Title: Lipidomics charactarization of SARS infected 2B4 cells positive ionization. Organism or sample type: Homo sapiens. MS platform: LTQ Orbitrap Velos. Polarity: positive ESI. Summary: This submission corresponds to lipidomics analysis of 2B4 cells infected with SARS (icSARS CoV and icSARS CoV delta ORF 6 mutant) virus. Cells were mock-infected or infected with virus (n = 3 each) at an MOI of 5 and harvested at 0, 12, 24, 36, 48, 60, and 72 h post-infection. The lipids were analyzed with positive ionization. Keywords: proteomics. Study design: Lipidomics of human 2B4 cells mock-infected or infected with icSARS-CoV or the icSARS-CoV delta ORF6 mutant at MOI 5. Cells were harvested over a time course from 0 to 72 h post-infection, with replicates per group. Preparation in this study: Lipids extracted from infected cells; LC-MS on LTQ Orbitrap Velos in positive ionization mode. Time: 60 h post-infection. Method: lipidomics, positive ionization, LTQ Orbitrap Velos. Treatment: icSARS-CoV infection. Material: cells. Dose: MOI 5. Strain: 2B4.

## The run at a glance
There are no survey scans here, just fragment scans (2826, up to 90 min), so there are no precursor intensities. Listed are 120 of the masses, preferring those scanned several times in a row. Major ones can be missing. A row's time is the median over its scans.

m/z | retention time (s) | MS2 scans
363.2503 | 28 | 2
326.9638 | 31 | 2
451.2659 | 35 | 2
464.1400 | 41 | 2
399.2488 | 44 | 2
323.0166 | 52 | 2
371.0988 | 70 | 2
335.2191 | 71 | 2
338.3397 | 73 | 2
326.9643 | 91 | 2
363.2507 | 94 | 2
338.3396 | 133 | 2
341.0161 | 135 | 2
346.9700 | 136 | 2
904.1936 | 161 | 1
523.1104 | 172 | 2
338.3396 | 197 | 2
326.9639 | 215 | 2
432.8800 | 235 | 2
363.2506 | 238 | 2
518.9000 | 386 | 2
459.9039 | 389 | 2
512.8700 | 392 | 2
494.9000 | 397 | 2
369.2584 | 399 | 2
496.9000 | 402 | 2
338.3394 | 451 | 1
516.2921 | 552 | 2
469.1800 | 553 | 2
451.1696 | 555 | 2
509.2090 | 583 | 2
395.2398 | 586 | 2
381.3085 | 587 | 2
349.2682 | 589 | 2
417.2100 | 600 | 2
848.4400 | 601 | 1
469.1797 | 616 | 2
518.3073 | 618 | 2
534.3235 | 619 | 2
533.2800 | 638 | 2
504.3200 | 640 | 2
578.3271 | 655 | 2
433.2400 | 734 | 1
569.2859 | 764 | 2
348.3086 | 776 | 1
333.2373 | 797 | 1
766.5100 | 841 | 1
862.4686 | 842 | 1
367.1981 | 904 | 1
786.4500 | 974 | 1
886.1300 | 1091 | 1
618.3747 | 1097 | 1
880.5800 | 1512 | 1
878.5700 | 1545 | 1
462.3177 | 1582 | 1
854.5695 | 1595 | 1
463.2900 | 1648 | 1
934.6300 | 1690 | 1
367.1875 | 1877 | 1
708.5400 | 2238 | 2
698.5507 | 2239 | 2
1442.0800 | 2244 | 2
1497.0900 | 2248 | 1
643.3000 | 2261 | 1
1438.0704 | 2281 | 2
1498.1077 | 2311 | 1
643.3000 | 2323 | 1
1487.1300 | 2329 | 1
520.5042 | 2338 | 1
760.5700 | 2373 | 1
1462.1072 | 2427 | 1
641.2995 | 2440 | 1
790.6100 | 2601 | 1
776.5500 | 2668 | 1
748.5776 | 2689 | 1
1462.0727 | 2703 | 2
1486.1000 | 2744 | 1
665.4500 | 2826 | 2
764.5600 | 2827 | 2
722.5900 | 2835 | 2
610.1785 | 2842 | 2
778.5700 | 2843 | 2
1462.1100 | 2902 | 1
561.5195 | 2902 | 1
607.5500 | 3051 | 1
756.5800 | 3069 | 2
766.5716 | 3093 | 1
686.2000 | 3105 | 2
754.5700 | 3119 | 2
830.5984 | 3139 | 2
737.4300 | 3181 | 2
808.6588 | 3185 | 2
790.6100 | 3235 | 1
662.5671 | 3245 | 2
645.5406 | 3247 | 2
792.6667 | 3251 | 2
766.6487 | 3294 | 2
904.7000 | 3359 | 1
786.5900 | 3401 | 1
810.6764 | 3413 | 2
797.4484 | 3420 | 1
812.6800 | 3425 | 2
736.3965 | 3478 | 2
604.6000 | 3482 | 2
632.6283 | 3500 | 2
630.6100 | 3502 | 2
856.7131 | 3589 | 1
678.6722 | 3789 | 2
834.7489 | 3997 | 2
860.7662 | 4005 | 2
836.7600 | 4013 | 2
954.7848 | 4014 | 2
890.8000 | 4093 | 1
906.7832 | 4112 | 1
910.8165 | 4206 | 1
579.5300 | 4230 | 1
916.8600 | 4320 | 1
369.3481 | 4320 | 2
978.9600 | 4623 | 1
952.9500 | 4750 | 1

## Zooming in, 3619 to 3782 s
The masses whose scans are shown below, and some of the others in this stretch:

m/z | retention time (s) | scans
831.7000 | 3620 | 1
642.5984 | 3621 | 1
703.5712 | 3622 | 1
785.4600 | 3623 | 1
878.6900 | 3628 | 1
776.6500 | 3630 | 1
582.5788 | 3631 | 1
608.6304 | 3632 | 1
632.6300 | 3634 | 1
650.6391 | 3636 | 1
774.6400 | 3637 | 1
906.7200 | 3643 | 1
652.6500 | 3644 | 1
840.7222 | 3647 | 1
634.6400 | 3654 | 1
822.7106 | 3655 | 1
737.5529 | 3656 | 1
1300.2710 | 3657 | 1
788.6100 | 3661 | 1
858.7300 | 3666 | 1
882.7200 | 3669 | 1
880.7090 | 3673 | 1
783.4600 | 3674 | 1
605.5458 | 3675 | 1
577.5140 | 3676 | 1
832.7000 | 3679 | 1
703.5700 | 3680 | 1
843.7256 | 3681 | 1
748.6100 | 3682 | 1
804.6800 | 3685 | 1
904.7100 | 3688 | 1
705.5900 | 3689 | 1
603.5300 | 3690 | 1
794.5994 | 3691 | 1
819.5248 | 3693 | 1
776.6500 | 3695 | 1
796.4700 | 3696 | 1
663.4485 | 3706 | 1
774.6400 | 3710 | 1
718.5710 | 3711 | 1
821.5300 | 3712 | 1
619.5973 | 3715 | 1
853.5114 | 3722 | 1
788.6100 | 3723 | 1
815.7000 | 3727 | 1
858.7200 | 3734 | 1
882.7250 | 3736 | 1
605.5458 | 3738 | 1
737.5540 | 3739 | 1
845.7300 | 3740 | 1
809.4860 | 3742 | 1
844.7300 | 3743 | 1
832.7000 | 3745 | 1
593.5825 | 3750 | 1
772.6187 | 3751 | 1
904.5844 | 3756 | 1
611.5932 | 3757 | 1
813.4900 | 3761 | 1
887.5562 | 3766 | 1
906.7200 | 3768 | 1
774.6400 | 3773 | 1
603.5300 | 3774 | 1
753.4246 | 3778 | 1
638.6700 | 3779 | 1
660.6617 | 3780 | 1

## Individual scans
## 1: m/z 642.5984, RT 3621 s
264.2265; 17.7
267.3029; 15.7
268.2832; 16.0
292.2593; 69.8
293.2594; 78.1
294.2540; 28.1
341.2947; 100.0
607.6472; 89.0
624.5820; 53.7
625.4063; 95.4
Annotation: Tentative composition C39H80NO5+. A better scan would help confirm this.

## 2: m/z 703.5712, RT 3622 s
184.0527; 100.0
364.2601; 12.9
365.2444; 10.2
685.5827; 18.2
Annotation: Formula candidates: C39H80N2O6P+ 0.17.

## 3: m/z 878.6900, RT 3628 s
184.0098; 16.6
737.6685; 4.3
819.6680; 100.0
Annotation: Tentative composition C52H97NO7P+. A better scan would help confirm this. Confidence 0.73.

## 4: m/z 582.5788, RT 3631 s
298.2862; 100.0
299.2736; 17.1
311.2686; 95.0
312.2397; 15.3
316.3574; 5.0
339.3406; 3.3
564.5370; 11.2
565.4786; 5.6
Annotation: Tentative composition C37H76NO3+.

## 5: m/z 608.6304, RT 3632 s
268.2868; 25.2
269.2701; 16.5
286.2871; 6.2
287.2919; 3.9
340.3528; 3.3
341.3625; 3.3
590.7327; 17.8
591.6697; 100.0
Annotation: Composition C40H82NO2+; not identified further. A better scan would help confirm this. Some main peaks are unassigned, so the spectrum may be mixed.

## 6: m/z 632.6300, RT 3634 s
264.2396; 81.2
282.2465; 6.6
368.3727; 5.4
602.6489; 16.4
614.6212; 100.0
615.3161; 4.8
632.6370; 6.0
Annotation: Precursor loses H2O to 614.6212. A weak lead: Cer 42:1;O2, C42H83NO3, [M+H-H2O]+. A better scan would help confirm this. Confidence 0.54.

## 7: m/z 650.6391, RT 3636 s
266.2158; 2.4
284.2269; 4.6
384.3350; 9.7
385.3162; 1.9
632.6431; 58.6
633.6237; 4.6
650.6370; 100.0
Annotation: Tentative composition C42H84NO3+. A better scan would help confirm this.

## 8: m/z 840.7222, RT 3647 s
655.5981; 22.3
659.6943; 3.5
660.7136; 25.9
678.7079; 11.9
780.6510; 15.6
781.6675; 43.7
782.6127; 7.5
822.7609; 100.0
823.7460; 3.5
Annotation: Tentative composition C50H98NO8+. A better scan would help confirm this.

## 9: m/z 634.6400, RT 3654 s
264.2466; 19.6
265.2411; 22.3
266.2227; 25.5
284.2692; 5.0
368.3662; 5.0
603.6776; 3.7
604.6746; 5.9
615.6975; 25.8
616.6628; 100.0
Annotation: Tentative composition C42H84NO2+. A better scan would help confirm this. Some main peaks are unassigned, so the spectrum may be mixed.

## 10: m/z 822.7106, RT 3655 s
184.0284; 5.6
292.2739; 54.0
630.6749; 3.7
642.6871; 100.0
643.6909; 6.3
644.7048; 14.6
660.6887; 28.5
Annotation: Probably HexCer 44:1;O2, C50H97NO8, as [M+H-H2O]+. A better scan would help confirm this. Confidence 0.73.

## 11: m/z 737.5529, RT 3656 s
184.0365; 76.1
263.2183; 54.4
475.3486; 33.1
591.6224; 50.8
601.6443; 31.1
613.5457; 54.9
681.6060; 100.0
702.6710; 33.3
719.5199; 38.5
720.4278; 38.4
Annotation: Tentative composition C42H78N2O6P+. A better scan would help confirm this.

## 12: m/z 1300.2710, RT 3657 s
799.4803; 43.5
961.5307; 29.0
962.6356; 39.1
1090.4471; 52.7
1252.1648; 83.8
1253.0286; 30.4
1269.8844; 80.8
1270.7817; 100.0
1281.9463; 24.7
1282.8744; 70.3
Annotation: Tentative composition C84H167N2O6+. This ion alone may not settle the call. Some main peaks are unassigned, so the spectrum may be mixed.

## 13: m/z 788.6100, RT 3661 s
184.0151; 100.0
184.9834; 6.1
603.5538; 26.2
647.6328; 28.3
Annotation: Likely formula C44H86NO8P ([M+H]+, ion C44H87NO8P+). A better scan would help confirm this. Confidence 0.73.

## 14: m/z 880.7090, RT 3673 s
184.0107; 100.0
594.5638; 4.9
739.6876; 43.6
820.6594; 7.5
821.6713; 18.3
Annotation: Precursor loses C2H8NO4P to 739.6876. Tentative composition C52H99NO7P+. A better scan would help confirm this. Confidence 0.86.

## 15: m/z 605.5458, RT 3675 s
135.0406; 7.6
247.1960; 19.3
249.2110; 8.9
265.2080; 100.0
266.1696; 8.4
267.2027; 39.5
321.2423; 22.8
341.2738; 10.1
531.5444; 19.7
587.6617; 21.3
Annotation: Precursor loses C2H2O3 to 531.5444. Composition C39H73O4+; not identified further. A better scan would help confirm this.

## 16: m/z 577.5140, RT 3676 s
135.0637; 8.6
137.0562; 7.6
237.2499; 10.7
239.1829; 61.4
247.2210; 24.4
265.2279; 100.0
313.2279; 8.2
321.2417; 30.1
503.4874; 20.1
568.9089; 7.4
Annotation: Tentative composition C37H69O4+. A better scan would help confirm this.

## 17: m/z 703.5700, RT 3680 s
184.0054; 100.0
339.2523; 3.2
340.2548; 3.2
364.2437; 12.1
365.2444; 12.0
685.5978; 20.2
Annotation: Formula candidates: C39H80N2O6P+ 0.09.

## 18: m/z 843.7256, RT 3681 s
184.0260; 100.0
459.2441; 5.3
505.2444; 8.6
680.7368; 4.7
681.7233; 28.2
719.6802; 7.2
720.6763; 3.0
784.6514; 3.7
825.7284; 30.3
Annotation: Tentative composition C49H100N2O6P+. A better scan would help confirm this.

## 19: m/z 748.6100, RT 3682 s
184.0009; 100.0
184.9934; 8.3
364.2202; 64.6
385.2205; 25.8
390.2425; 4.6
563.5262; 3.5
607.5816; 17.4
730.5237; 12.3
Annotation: Formula candidates: C42H87NO7P+ 0.14.

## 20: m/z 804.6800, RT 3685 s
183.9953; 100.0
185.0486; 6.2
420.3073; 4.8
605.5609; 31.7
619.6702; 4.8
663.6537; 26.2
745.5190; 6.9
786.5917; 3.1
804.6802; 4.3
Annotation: Tentative composition C46H95NO7P+.

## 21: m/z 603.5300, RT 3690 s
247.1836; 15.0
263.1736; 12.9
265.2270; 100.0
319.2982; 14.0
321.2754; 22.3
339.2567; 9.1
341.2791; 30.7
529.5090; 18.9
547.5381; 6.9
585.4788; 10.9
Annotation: Composition C39H71O4+; not identified further. A better scan would help confirm this.

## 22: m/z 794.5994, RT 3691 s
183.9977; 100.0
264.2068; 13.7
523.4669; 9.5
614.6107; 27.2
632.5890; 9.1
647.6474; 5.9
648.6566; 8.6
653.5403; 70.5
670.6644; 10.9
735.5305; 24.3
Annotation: Precursor loses C3H9N to 735.5305. Tentative composition C44H86NNaO7P+.

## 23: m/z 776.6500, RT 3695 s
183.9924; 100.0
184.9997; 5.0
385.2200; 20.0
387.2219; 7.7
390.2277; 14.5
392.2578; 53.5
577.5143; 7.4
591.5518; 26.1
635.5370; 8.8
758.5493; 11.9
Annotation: Tentative composition C44H91NO7P+.

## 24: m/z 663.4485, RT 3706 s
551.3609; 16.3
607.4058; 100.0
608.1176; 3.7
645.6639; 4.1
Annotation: Composition C42H64O4P+; not identified further. A better scan would help confirm this.

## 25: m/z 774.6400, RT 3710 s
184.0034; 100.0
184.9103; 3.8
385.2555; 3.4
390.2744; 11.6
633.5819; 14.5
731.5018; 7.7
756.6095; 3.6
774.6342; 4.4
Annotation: Tentative composition C44H89NO7P+. A better scan would help confirm this.

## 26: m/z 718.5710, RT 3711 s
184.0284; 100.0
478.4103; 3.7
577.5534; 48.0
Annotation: Precursor loses C2H8NO4P to 577.5534. Formula candidates: C40H81NO7P+ 0.44.

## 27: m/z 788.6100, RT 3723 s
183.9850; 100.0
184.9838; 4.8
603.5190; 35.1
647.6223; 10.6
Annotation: Tentative composition C44H87NO8P+. Some main peaks are unassigned, so the spectrum may be mixed.

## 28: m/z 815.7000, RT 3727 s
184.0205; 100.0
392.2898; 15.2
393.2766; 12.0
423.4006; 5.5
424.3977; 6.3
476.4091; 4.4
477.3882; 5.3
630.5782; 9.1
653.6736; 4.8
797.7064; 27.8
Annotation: Tentative composition C47H96N2O6P+. A better scan would help confirm this. Some main peaks are unassigned, so the spectrum may be mixed.

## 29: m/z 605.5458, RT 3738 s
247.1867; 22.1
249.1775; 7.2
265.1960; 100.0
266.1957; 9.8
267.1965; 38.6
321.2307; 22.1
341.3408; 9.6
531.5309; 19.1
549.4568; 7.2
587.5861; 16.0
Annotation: Likely formula C39H74O5 ([M+H-H2O]+, ion C39H73O4+). A better scan would help confirm this. Confidence 0.88.

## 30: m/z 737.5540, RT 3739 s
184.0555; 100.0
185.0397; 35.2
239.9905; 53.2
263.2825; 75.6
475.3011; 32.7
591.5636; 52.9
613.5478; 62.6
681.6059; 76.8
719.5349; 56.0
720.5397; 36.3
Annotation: Tentative composition C42H78N2O6P+. A better scan would help confirm this.

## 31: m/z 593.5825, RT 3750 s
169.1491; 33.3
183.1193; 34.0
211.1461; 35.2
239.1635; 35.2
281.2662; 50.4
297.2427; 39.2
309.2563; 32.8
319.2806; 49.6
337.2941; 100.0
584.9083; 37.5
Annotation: Tentative composition C39H77O3+. This ion alone may not settle the call. Some main peaks are unassigned, so the spectrum may be mixed.

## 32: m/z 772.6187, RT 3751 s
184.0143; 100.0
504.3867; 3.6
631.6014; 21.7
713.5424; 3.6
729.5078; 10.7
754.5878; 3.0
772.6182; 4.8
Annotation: Precursor loses C2H8NO4P to 631.6014. Tentative composition C44H87NO7P+.

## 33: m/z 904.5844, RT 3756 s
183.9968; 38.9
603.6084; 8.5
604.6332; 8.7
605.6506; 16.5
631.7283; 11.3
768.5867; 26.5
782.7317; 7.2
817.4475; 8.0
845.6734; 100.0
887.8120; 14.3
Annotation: Tentative composition C47H87NO13P+. Some main peaks are unassigned, so the spectrum may be mixed.

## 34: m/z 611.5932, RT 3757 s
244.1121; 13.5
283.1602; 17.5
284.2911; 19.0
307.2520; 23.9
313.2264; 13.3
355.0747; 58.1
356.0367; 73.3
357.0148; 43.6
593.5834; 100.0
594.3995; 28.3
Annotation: Precursor loses H2O to 593.5834. Tentative composition C39H79O4+. A better scan would help confirm this. Some main peaks are unassigned, so the spectrum may be mixed.

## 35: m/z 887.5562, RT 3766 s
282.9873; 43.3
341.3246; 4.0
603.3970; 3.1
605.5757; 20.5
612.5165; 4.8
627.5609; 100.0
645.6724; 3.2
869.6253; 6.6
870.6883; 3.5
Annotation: Likely formula C45H85O13P ([M+Na]+, ion C45H85NaO13P+). A better scan would help confirm this. Confidence 0.92.

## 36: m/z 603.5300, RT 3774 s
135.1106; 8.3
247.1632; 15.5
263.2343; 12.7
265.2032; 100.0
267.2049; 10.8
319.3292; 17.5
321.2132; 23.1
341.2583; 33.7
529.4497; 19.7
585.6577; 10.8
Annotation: Composition C39H71O4+; not identified further. A better scan would help confirm this.

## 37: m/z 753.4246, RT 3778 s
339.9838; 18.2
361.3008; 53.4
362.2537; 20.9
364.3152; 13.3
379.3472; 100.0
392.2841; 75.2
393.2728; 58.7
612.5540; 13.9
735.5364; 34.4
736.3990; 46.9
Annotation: Precursor loses NH3 to 736.3990. Formula candidates: C37H61N4O12+ 0.17.

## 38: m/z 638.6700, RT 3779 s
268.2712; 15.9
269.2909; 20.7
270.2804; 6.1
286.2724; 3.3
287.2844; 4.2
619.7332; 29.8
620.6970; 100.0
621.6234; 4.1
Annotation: Reads as inorganic or metal-containing ion. A better scan would help confirm this. Confidence 0.74.

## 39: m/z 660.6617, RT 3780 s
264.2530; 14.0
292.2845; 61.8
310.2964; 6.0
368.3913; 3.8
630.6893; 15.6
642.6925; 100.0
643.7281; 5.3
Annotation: Reads as inorganic or metal-containing ion. Confidence 0.80.

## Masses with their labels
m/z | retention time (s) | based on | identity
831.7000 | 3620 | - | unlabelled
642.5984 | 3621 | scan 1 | tentatively C39H80NO5+
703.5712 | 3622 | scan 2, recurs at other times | unlabelled (perhaps background, or a peak's tail)
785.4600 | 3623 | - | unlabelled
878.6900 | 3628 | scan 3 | tentatively C52H97NO7P+
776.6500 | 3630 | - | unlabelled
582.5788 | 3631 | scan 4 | tentatively C37H76NO3+
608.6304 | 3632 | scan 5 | probably C40H82NO2+ (the spectrum may be mixed)
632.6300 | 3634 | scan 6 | tentatively Cer 42:1;O2, C42H83NO3 [M+H-H2O]+
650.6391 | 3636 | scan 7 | tentatively C42H84NO3+
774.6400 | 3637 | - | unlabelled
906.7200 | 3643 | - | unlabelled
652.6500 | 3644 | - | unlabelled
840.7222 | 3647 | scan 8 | tentatively C50H98NO8+
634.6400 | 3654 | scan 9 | tentatively C42H84NO2+ (the spectrum may be mixed)
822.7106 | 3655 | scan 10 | likely HexCer 44:1;O2, C50H97NO8 [M+H-H2O]+
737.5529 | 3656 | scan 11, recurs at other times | tentatively C42H78N2O6P+ (perhaps background, or a peak's tail)
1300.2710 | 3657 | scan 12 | tentatively C84H167N2O6+ (the spectrum may be mixed)
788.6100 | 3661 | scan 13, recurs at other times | probably C44H86NO8P [M+H]+ (perhaps background, or a peak's tail)
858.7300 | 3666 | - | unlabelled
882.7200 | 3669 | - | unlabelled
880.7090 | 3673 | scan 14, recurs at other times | tentatively C52H99NO7P+ (perhaps background, or a peak's tail)
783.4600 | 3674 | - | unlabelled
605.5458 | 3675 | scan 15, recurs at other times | probably C39H73O4+ (perhaps background, or a peak's tail)
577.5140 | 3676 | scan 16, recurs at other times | tentatively C37H69O4+ (perhaps background, or a peak's tail)
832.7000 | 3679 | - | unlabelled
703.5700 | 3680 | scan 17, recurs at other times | unlabelled (perhaps background, or a peak's tail)
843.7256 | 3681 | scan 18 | tentatively C49H100N2O6P+
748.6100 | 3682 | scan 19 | unlabelled
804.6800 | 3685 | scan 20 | tentatively C46H95NO7P+
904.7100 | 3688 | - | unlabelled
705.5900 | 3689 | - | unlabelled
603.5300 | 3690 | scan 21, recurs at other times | probably C39H71O4+ (perhaps background, or a peak's tail)
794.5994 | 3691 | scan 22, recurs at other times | tentatively C44H86NNaO7P+ (perhaps background, or a peak's tail)
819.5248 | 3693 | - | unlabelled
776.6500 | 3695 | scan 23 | tentatively C44H91NO7P+
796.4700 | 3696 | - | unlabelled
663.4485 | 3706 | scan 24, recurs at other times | probably C42H64O4P+ (perhaps background, or a peak's tail)
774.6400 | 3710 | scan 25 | tentatively C44H89NO7P+
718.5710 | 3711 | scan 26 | unlabelled
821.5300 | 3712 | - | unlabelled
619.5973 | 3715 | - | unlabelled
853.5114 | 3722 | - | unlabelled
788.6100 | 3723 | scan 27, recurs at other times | tentatively C44H87NO8P+ (the spectrum may be mixed) (perhaps background, or a peak's tail)
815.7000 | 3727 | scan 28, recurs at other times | tentatively C47H96N2O6P+ (the spectrum may be mixed) (perhaps background, or a peak's tail)
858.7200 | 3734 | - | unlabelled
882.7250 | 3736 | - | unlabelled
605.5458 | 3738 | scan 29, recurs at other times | probably C39H74O5 [M+H-H2O]+ (perhaps background, or a peak's tail)
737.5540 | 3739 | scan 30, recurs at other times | tentatively C42H78N2O6P+ (perhaps background, or a peak's tail)
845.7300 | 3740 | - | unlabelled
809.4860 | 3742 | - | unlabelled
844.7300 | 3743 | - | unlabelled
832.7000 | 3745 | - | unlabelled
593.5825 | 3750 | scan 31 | tentatively C39H77O3+ (the spectrum may be mixed)
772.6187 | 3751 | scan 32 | tentatively C44H87NO7P+
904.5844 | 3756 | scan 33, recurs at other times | tentatively C47H87NO13P+ (the spectrum may be mixed) (perhaps background, or a peak's tail)
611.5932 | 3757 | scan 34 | tentatively C39H79O4+ (the spectrum may be mixed)
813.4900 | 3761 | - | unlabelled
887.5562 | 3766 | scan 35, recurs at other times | probably C45H85O13P [M+Na]+ (perhaps background, or a peak's tail)
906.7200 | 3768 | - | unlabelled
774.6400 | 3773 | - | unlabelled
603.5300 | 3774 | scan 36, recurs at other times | probably C39H71O4+ (perhaps background, or a peak's tail)
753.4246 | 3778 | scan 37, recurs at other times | unlabelled (perhaps background, or a peak's tail)
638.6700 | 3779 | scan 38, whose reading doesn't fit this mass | unlabelled
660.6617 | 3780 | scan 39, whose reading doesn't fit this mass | unlabelled